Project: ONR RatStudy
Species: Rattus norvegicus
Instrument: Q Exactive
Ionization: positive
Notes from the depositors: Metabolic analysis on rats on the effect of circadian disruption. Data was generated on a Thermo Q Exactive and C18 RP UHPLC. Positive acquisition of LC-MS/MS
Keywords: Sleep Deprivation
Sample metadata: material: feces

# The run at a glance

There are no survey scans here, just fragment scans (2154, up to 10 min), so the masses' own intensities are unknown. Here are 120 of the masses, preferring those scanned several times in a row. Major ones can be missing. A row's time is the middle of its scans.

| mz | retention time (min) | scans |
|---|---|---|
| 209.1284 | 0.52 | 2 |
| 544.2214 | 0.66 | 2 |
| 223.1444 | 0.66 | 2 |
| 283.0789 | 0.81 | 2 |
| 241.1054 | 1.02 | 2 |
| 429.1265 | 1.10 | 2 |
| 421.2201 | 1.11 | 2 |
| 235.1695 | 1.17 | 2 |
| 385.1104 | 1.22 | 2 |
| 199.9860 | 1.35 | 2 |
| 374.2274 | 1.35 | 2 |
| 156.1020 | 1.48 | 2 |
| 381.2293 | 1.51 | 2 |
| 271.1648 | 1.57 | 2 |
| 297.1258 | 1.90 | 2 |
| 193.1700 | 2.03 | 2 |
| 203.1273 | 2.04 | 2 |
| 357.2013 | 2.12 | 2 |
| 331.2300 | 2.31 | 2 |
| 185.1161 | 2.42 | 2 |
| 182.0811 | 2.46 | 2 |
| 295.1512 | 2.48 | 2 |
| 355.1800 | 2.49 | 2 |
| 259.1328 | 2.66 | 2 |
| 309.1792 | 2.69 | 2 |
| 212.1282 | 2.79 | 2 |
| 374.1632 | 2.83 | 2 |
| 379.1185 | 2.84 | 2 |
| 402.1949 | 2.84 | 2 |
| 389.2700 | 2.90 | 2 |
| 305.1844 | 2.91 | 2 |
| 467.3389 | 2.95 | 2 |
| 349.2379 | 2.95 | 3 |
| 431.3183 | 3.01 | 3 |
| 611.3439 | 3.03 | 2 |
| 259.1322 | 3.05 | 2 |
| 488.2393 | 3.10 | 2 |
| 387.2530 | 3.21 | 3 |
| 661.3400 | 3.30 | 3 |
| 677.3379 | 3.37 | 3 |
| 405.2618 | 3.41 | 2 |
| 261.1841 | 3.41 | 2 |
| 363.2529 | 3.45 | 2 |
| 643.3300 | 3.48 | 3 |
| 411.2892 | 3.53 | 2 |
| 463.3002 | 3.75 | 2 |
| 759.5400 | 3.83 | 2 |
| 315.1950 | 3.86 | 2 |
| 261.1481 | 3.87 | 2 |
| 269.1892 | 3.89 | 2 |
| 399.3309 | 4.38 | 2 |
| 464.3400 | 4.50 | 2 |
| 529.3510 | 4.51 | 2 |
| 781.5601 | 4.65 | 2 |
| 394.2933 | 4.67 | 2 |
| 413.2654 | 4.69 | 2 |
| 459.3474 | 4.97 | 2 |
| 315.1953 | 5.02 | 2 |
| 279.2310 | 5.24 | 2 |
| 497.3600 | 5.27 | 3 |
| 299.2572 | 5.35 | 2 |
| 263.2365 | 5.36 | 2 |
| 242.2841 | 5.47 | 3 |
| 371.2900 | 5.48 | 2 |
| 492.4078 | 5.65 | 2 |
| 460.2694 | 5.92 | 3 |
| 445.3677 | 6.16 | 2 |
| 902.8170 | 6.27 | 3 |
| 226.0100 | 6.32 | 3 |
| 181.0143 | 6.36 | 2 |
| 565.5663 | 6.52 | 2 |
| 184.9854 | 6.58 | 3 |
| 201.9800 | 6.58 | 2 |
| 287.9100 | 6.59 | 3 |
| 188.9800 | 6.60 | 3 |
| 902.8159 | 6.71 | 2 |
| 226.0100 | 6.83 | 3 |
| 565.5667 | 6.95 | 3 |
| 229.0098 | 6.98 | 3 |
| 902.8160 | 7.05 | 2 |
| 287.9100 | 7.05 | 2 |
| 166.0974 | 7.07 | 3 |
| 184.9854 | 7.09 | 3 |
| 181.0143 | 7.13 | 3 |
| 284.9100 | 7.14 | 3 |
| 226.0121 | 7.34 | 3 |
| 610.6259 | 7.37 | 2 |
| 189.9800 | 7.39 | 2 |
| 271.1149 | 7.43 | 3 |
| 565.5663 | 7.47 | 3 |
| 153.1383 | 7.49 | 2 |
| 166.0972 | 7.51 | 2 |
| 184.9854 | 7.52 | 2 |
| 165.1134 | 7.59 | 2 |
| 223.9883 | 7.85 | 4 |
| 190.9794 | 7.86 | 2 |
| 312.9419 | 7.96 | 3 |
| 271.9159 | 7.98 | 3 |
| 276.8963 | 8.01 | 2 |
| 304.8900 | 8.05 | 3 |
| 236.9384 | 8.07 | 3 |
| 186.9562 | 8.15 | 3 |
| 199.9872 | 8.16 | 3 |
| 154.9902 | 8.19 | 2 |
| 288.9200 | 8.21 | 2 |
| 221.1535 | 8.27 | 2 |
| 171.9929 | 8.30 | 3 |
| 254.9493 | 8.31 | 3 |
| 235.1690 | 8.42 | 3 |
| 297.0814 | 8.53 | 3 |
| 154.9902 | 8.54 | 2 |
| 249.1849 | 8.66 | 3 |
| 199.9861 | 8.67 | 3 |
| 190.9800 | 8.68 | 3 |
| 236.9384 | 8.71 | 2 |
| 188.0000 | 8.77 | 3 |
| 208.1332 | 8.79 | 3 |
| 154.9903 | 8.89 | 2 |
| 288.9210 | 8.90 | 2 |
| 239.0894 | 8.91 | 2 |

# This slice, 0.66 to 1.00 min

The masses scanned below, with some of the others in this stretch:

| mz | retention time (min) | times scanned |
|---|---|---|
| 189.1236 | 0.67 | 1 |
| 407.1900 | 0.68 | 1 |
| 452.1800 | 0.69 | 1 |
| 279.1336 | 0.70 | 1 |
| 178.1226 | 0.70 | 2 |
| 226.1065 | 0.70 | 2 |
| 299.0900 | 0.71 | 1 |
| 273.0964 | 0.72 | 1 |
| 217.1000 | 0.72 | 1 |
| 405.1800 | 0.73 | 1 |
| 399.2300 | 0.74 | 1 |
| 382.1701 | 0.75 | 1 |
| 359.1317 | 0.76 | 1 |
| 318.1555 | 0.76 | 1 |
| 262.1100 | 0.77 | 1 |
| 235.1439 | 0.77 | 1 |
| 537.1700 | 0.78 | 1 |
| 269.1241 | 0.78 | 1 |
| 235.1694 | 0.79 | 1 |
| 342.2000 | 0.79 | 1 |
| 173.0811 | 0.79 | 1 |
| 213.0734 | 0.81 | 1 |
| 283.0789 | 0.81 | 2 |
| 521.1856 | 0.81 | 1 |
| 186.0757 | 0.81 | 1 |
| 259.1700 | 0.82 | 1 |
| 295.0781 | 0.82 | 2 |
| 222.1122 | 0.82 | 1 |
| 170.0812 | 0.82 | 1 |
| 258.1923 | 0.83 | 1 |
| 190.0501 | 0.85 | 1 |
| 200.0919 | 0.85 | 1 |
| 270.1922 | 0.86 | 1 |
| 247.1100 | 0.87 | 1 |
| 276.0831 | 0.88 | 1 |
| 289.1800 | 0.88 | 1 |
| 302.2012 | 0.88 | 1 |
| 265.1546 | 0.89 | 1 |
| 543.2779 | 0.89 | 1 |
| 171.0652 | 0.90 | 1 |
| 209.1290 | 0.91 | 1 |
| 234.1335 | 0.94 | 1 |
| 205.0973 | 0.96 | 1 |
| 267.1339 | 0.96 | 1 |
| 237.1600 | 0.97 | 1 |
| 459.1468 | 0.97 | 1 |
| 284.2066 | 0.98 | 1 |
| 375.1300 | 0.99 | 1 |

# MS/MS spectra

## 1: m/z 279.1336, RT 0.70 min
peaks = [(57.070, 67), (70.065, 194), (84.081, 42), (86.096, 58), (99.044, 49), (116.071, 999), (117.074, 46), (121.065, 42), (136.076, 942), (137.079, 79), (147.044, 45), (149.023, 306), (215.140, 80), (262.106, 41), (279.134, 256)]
Level 2: tyrosyl-proline | C14H18N2O4 | [M+H]+ | NC(Cc1ccc(O)cc1)C(=O)N1CCCC1C(=O)O. (Carboxylic acids and derivatives).
Fragment ions:
- 279.134 = precursor
- 262.106 = C14H16NO4+ loss of NH3
- 149.023 = C8H5O3+
- 147.044 = C9H7O2+
- 136.076 = C8H10NO+ tyrosine immonium
- 121.065 = C8H9O+
- 116.071 = C5H10NO2+
- 86.096 = C5H12N+
- 84.081 = C5H10N+
- 70.065 = C4H8N+ pyrrolinium (proline/pyrrolidine immonium)

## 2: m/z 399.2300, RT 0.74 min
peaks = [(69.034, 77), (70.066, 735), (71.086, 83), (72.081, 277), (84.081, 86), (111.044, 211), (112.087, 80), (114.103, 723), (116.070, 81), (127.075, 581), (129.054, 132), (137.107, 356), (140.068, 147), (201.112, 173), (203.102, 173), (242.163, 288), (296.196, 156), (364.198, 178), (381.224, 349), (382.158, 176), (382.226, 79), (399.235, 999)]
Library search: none. No confident formula. Small ions: 137.107 C8H13N2+, 116.070 C5H10NO2+, 84.081 C5H10N+, 72.081 C4H10N+, 71.086 C5H11+, 70.066 C4H8N+, 69.034 C4H5O+. Often a marker: 70.066 (proline immonium); isomers are possible.

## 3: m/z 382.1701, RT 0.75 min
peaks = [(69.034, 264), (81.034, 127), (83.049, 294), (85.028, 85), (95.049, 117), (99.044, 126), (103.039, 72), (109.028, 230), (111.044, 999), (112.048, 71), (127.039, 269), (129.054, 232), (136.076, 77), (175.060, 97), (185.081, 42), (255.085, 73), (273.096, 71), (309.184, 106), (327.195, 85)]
Ion C15H28NO10+, likely [M+NH4]+ of C15H24O10; structure open.
Fragment ions:
- 273.096 = C12H17O7+
- 255.085 = C12H15O6+
- 185.081 = C9H13O4+
- 175.060 = C7H11O5+
- 129.054 = C6H9O3+
- 127.039 = C6H7O3+
- 111.044 = C6H7O2+
- 109.028 = C6H5O2+
- 103.039 = C4H7O3+
- 99.044 = C5H7O2+
- 95.049 = C6H7O+
- 85.028 = C4H5O2+
- 83.049 = C5H7O+
- 81.034 = C5H5O+
- 69.034 = C4H5O+

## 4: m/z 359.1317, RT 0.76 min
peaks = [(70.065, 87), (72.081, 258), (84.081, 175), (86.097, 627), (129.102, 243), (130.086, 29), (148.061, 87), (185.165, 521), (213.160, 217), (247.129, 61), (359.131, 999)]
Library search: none. No confident formula. Small ions: 86.097 C5H12N+, 84.081 C5H10N+, 72.081 C4H10N+, 70.065 C4H8N+. Often a marker: 86.097 (leucine or isoleucine immonium), 84.081 (lysine or pipecolate immonium); isomers are possible.

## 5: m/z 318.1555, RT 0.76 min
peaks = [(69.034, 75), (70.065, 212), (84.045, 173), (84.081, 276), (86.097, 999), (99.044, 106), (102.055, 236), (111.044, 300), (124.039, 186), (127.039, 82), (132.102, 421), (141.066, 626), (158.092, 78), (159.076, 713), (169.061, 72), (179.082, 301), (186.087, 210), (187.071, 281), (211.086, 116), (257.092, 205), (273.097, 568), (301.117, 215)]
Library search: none. Tentative formulas, best first: C15H20N5O3+, score 0.46. Precursor loses C2H7N to 273.097. Small ions: 159.076 C6H11N2O3+, 158.092 C6H12N3O2+, 141.066 C6H9N2O2+, 102.055 C4H8NO2+, 86.097 C5H12N+, 84.081 C5H10N+, 84.045 C4H6NO+, 70.065 C4H8N+, 69.034 C4H5O+. Often a marker: 86.097 (leucine or isoleucine immonium), 84.081 (lysine or pipecolate immonium), 84.045 (glutamate or glutamine fragment); isomers are possible.

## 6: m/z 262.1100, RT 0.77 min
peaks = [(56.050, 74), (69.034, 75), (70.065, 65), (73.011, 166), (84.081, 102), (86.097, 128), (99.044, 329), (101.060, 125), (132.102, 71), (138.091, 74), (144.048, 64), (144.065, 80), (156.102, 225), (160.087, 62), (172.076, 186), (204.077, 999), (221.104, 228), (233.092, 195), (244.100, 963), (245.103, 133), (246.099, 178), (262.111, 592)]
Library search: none. No confident formula. Precursor loses H2O to 244.100. Small ions: 160.087 C9H10N3+, 156.102 C8H14NO2+, 144.065 C6H10NO3+, 86.097 C5H12N+, 84.081 C5H10N+, 70.065 C4H8N+, 69.034 C4H5O+, 56.050 C3H6N+.

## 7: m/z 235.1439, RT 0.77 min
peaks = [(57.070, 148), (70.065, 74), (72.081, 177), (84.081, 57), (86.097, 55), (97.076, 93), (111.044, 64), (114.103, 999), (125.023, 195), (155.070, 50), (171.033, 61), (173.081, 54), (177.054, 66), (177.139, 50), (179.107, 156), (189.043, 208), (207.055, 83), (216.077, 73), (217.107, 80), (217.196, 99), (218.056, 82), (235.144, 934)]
Best ion formula, uncertain: C13H19N2O2+. This ion alone may not settle the call.

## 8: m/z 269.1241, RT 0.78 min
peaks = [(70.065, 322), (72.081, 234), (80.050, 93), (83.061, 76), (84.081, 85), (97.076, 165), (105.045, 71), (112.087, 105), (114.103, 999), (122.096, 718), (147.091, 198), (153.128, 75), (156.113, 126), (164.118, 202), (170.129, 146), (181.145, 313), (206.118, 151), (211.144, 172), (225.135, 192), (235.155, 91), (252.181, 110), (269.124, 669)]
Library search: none. Tentative formulas, best first: C11H17N4O4+, score 0.39. Precursor loses CO2 to 225.135. Small ions: 147.091 C9H11N2+, 122.096 C8H12N+, 105.045 C6H5N2+, 97.076 C5H9N2+, 84.081 C5H10N+, 83.061 C4H7N2+, 80.050 C5H6N+, 72.081 C4H10N+, 70.065 C4H8N+. Often a marker: 70.065 (proline immonium); isomers are possible.

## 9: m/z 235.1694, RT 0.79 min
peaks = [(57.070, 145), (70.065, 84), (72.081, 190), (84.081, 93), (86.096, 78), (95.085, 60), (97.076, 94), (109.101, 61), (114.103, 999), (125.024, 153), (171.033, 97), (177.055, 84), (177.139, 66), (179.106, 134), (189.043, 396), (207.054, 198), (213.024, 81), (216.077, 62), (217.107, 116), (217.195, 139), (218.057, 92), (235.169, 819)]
Best ion formula, uncertain: C15H23O2+.

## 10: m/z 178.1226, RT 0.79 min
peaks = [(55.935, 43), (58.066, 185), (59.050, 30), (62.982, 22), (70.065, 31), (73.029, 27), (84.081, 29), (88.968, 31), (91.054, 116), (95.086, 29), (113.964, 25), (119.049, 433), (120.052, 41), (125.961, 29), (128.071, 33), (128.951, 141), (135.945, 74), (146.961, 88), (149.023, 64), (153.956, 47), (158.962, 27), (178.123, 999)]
Tentatively trimethyl(phenacyl)azanium, C[N+](C)(C)CC(=O)c1ccccc1 or a related isomer (C11H16NO, [M]+).
Fragment ions:
- 178.123 = precursor
- 119.049 = C8H7O+ loss of C3H9N
- 95.086 = C7H11+ loss of C4H5NO
- 91.054 = C7H7+ loss of C4H9NO
- 84.081 = C5H10N+ loss of C6H6O
- 70.065 = C4H8N+
- 59.050 = C3H7O+
- 58.066 = C3H8N+
Chance of each structure for C11H16NO [M]+:
- trimethyl(phenacyl)azanium, C[N+](C)(C)CC(=O)c1ccccc1: 36%
- something else: 64%

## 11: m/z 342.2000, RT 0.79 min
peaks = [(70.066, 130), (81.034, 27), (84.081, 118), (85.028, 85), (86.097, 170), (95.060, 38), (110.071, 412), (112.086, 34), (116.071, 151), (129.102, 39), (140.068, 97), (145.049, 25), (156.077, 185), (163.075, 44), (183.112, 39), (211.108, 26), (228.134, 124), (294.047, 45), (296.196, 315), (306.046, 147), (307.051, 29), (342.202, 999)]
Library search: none. No confident formula. Small ions: 116.071 C5H10NO2+, 112.086 C5H10N3+, 95.060 C5H7N2+, 86.097 C5H12N+, 85.028 C4H5O2+, 84.081 C5H10N+, 70.066 C4H8N+. Often a marker: 86.097 (leucine or isoleucine immonium), 84.081 (lysine or pipecolate immonium), 70.066 (proline immonium); isomers are possible.

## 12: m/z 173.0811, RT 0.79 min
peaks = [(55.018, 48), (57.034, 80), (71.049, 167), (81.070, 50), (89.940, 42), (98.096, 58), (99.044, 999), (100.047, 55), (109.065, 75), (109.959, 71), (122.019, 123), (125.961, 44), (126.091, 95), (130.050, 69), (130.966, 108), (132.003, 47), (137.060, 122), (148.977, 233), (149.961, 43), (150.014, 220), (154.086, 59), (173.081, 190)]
Ion C8H13O4+, likely [M+H]+ of C8H12O4; structure open.
Fragment ions:
- 173.081 = precursor
- 137.060 = C8H9O2+ loss of 2 H2O
- 109.065 = C7H9O+ loss of CH2O2 + H2O
- 99.044 = C5H7O2+ loss of C3H6O2
- 81.070 = C6H9+ loss of C2H4O4
- 71.049 = C4H7O+
- 57.034 = C3H5O+
- 55.018 = C3H3O+

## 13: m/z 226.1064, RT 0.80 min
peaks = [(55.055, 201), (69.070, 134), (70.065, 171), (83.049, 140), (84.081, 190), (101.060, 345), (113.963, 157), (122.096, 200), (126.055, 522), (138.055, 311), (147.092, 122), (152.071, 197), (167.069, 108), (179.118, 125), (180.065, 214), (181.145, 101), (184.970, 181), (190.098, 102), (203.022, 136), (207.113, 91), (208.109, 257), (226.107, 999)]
Ion C11H16NO4+, likely [M+H]+ of C11H15NO4; structure open. This scan alone may not settle the call.
Fragment ions:
- 226.107 = precursor
- 180.065 = C9H10NO3+ loss of C2H6O
- 167.069 = C9H11O3+ loss of C2H5NO
- 152.071 = C8H10NO2+ loss of C3H6O2
- 138.055 = C7H8NO2+ loss of C4H8O2
- 126.055 = C6H8NO2+
- 122.096 = C8H12N+
- 101.060 = C5H9O2+
- 84.081 = C5H10N+
- 83.049 = C5H7O+
- 70.065 = C4H8N+
- 69.070 = C5H9+
- 55.055 = C4H7+

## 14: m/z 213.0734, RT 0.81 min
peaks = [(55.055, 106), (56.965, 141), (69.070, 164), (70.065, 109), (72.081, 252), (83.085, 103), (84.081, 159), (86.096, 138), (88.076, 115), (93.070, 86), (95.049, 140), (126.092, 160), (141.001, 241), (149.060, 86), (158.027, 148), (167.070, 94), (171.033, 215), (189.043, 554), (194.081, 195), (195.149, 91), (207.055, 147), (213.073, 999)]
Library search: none. No confident formula. Small ions: 83.085 C6H11+, 70.065 C4H8N+, 69.070 C5H9+, 55.055 C4H7+. Often a marker: 70.065 (proline immonium); isomers are possible.

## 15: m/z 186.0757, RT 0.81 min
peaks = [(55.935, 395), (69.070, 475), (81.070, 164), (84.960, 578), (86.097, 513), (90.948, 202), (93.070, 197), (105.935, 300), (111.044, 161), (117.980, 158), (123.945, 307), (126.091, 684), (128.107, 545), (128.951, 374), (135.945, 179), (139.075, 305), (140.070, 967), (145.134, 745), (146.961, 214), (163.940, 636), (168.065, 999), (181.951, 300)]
Ion C8H12NO4+, likely [M+H]+ of C8H11NO4; structure open.

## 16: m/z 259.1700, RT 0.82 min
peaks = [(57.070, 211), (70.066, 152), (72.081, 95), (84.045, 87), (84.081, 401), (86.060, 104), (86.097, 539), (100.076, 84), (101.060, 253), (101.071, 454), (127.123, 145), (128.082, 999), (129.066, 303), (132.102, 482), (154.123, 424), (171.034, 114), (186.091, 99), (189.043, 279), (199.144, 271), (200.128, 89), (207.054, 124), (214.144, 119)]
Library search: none. No confident formula. Small ions: 127.123 C7H15N2+, 101.060 C5H9O2+, 86.097 C5H12N+, 84.081 C5H10N+, 72.081 C4H10N+, 70.066 C4H8N+, 57.070 C4H9+. Often a marker: 86.097 (leucine or isoleucine immonium), 84.081 (lysine or pipecolate immonium), 70.066 (proline immonium); isomers are possible.

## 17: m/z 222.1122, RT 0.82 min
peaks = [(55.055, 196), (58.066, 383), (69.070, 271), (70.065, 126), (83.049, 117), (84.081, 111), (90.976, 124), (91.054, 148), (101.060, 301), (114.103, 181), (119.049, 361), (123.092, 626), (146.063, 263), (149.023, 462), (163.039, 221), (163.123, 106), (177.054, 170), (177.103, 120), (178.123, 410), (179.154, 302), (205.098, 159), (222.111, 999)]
Ion C12H16NO3+, likely [M+H]+ of C12H15NO3; structure open.
Fragment ions:
- 222.111 = precursor
- 178.123 = C11H16NO+ loss of CO2
- 177.054 = C10H9O3+ loss of C2H7N
- 163.039 = C9H7O3+ loss of C3H9N
- 149.023 = C8H5O3+ loss of C4H11N
- 119.049 = C8H7O+
- 101.060 = C5H9O2+
- 91.054 = C7H7+
- 84.081 = C5H10N+
- 83.049 = C5H7O+
- 70.065 = C4H8N+
- 69.070 = C5H9+
- 58.066 = C3H8N+
- 55.055 = C4H7+

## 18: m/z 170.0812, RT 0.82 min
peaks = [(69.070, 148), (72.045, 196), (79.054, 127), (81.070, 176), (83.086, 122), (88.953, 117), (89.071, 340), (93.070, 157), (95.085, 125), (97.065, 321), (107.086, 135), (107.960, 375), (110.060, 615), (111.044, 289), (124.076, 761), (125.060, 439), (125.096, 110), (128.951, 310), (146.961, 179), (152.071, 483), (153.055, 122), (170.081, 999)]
Ion formula C8H12NO3+; adduct and structure open.
Fragment ions:
- 170.081 = precursor
- 153.055 = C8H9O3+ loss of NH3
- 152.071 = C8H10NO2+ loss of H2O
- 125.060 = C7H9O2+ loss of CH3NO
- 124.076 = C7H10NO+ loss of CH2O2
- 111.044 = C6H7O2+ loss of C2H5NO
- 110.060 = C6H8NO+ loss of C2H4O2
- 97.065 = C6H9O+ loss of C2H3NO2
- 95.085 = C7H11+ loss of CHNO3
- 93.070 = C7H9+ loss of CH3NO3
- 83.086 = C6H11+ loss of C2HNO3
- 81.070 = C6H9+ loss of C2H3NO3
- 79.054 = C6H7+ loss of C2H5NO3
- 72.045 = C3H6NO+ loss of C5H6O2
- 69.070 = C5H9+

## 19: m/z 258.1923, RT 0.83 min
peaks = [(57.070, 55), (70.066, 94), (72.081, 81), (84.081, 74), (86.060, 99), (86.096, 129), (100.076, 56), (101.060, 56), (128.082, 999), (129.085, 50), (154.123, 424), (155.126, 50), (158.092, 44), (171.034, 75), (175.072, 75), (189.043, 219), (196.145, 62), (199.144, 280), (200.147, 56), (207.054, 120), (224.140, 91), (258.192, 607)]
Ion C11H24N5O2+, likely [M+H]+ of C11H23N5O2; structure open. Class: Carboxylic acids and derivatives.
Fragment ions:
- 258.192 = precursor
- 199.144 = C10H19N2O2+ loss of CH5N3
- 196.145 = C10H18N3O+ loss of CH6N2O
- 158.092 = C6H12N3O2+
- 154.123 = C9H16NO+
- 128.082 = C5H10N3O+
- 101.060 = C5H9O2+
- 100.076 = C5H10NO+
- 86.096 = C5H12N+
- 86.060 = C4H8NO+
- 84.081 = C5H10N+
- 72.081 = C4H10N+
- 70.066 = C4H8N+
- 57.070 = C4H9+
Chance of each structure for C11H23N5O2 [M+H]+:
- CC(C)CC(NC(=O)CCCN=C(N)N)C(N)=O (in silico): 12%
- CCC(C)C(NC(=O)CCCN=C(N)N)C(N)=O (in silico): 5%
- something else: 83%

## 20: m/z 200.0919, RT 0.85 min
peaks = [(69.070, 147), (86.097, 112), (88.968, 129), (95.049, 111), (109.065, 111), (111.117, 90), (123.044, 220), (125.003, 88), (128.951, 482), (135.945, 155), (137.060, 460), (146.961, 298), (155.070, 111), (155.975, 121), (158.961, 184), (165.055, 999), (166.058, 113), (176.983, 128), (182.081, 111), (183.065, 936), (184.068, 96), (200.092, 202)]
Ion formula C9H14NO4+; adduct and structure open.
Fragment ions:
- 200.092 = precursor
- 183.065 = C9H11O4+ loss of NH3
- 182.081 = C9H12NO3+ loss of H2O
- 165.055 = C9H9O3+ loss of H2O + NH3
- 155.070 = C8H11O3+ loss of CH3NO
- 137.060 = C8H9O2+ loss of CH5NO2
- 123.044 = C7H7O2+ loss of C2H7NO2
- 109.065 = C7H9O+ loss of C2H5NO3
- 95.049 = C6H7O+
- 69.070 = C5H9+

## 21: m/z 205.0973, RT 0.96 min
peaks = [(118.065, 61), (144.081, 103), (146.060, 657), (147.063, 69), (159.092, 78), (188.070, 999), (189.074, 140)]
[M+H]+, C11H12N2O2, NC(Cc1c[nH]c2ccccc12)C(=O)O, Tryptophan [level 2] Alternative with the same formula: O=C(O)CNCc1c[nH]c2ccccc12. Belongs to Organoheterocyclic compounds > Indoles and derivatives.
Fragment ions:
- 188.070 = C11H10NO2+ loss of NH3
- 159.092 = C10H11N2+ loss of CH2O2
- 146.060 = C9H8NO+ loss of C2H5NO
- 144.081 = C10H10N+ loss of CH3NO2
- 118.065 = C8H8N+ loss of C3H5NO2

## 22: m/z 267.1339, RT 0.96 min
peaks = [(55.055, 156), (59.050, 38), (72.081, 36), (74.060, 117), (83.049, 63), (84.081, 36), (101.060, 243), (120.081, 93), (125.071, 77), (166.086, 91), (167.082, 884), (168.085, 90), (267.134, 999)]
Best ion formula, uncertain: C13H19N2O4+.
Fragment ions:
- 267.134 = precursor
- 167.082 = C8H11N2O2+
- 166.086 = C9H12NO2+
- 125.071 = C6H9N2O+
- 120.081 = C8H10N+
- 101.060 = C5H9O2+
- 84.081 = C5H10N+
- 83.049 = C5H7O+
- 74.060 = C3H8NO+
- 72.081 = C4H10N+
- 59.050 = C3H7O+
- 55.055 = C4H7+

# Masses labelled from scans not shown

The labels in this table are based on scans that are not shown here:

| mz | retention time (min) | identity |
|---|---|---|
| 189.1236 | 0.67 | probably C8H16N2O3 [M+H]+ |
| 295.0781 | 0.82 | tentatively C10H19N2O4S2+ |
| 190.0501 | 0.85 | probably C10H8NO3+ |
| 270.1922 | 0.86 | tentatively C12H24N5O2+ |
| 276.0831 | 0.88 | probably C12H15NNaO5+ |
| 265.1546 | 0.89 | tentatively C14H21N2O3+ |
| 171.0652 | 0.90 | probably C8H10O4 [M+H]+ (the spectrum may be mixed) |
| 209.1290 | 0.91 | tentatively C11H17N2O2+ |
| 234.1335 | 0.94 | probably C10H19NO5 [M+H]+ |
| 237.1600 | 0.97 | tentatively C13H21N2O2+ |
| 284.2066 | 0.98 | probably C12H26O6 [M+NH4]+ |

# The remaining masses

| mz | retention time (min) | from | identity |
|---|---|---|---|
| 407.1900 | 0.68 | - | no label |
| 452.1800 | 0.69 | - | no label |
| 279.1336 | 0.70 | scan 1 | putatively tyrosyl-proline, C14H18N2O4 [M+H]+ |
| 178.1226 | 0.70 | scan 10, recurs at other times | tentatively trimethyl(phenacyl)azanium or an isomer, C11H16NO [M]+ (perhaps background, or a peak's tail) |
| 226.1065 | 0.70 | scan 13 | probably C11H15NO4 [M+H]+ |
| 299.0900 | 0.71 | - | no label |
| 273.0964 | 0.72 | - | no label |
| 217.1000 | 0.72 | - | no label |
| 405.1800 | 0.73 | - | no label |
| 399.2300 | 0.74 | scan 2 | no label |
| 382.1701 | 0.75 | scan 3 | probably C15H24O10 [M+NH4]+ |
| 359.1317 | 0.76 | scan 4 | no label |
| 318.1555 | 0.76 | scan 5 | no label |
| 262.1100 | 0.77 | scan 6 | no label |
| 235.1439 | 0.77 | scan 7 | tentatively C13H19N2O2+ |
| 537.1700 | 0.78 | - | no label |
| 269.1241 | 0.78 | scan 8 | no label |
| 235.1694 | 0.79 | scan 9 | tentatively C15H23O2+ |
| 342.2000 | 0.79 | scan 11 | no label |
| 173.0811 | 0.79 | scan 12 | probably C8H12O4 [M+H]+ |
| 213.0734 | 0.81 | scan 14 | no label |
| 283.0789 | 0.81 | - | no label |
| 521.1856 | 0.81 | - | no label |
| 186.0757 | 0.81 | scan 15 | probably C8H11NO4 [M+H]+ |
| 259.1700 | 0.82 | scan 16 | no label |
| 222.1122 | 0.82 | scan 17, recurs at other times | probably C12H15NO3 [M+H]+ (perhaps background, or a peak's tail) |
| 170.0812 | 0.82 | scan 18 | C8H12NO3+ |
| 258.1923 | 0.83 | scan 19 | probably C11H23N5O2 [M+H]+ |
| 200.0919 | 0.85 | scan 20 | C9H14NO4+ |
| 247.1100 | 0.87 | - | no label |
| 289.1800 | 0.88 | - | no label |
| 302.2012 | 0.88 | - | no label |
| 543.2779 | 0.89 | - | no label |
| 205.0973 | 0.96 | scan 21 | putatively Tryptophan or an isomer, C11H12N2O2 [M+H]+ |
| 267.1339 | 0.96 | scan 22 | tentatively C13H19N2O4+ |
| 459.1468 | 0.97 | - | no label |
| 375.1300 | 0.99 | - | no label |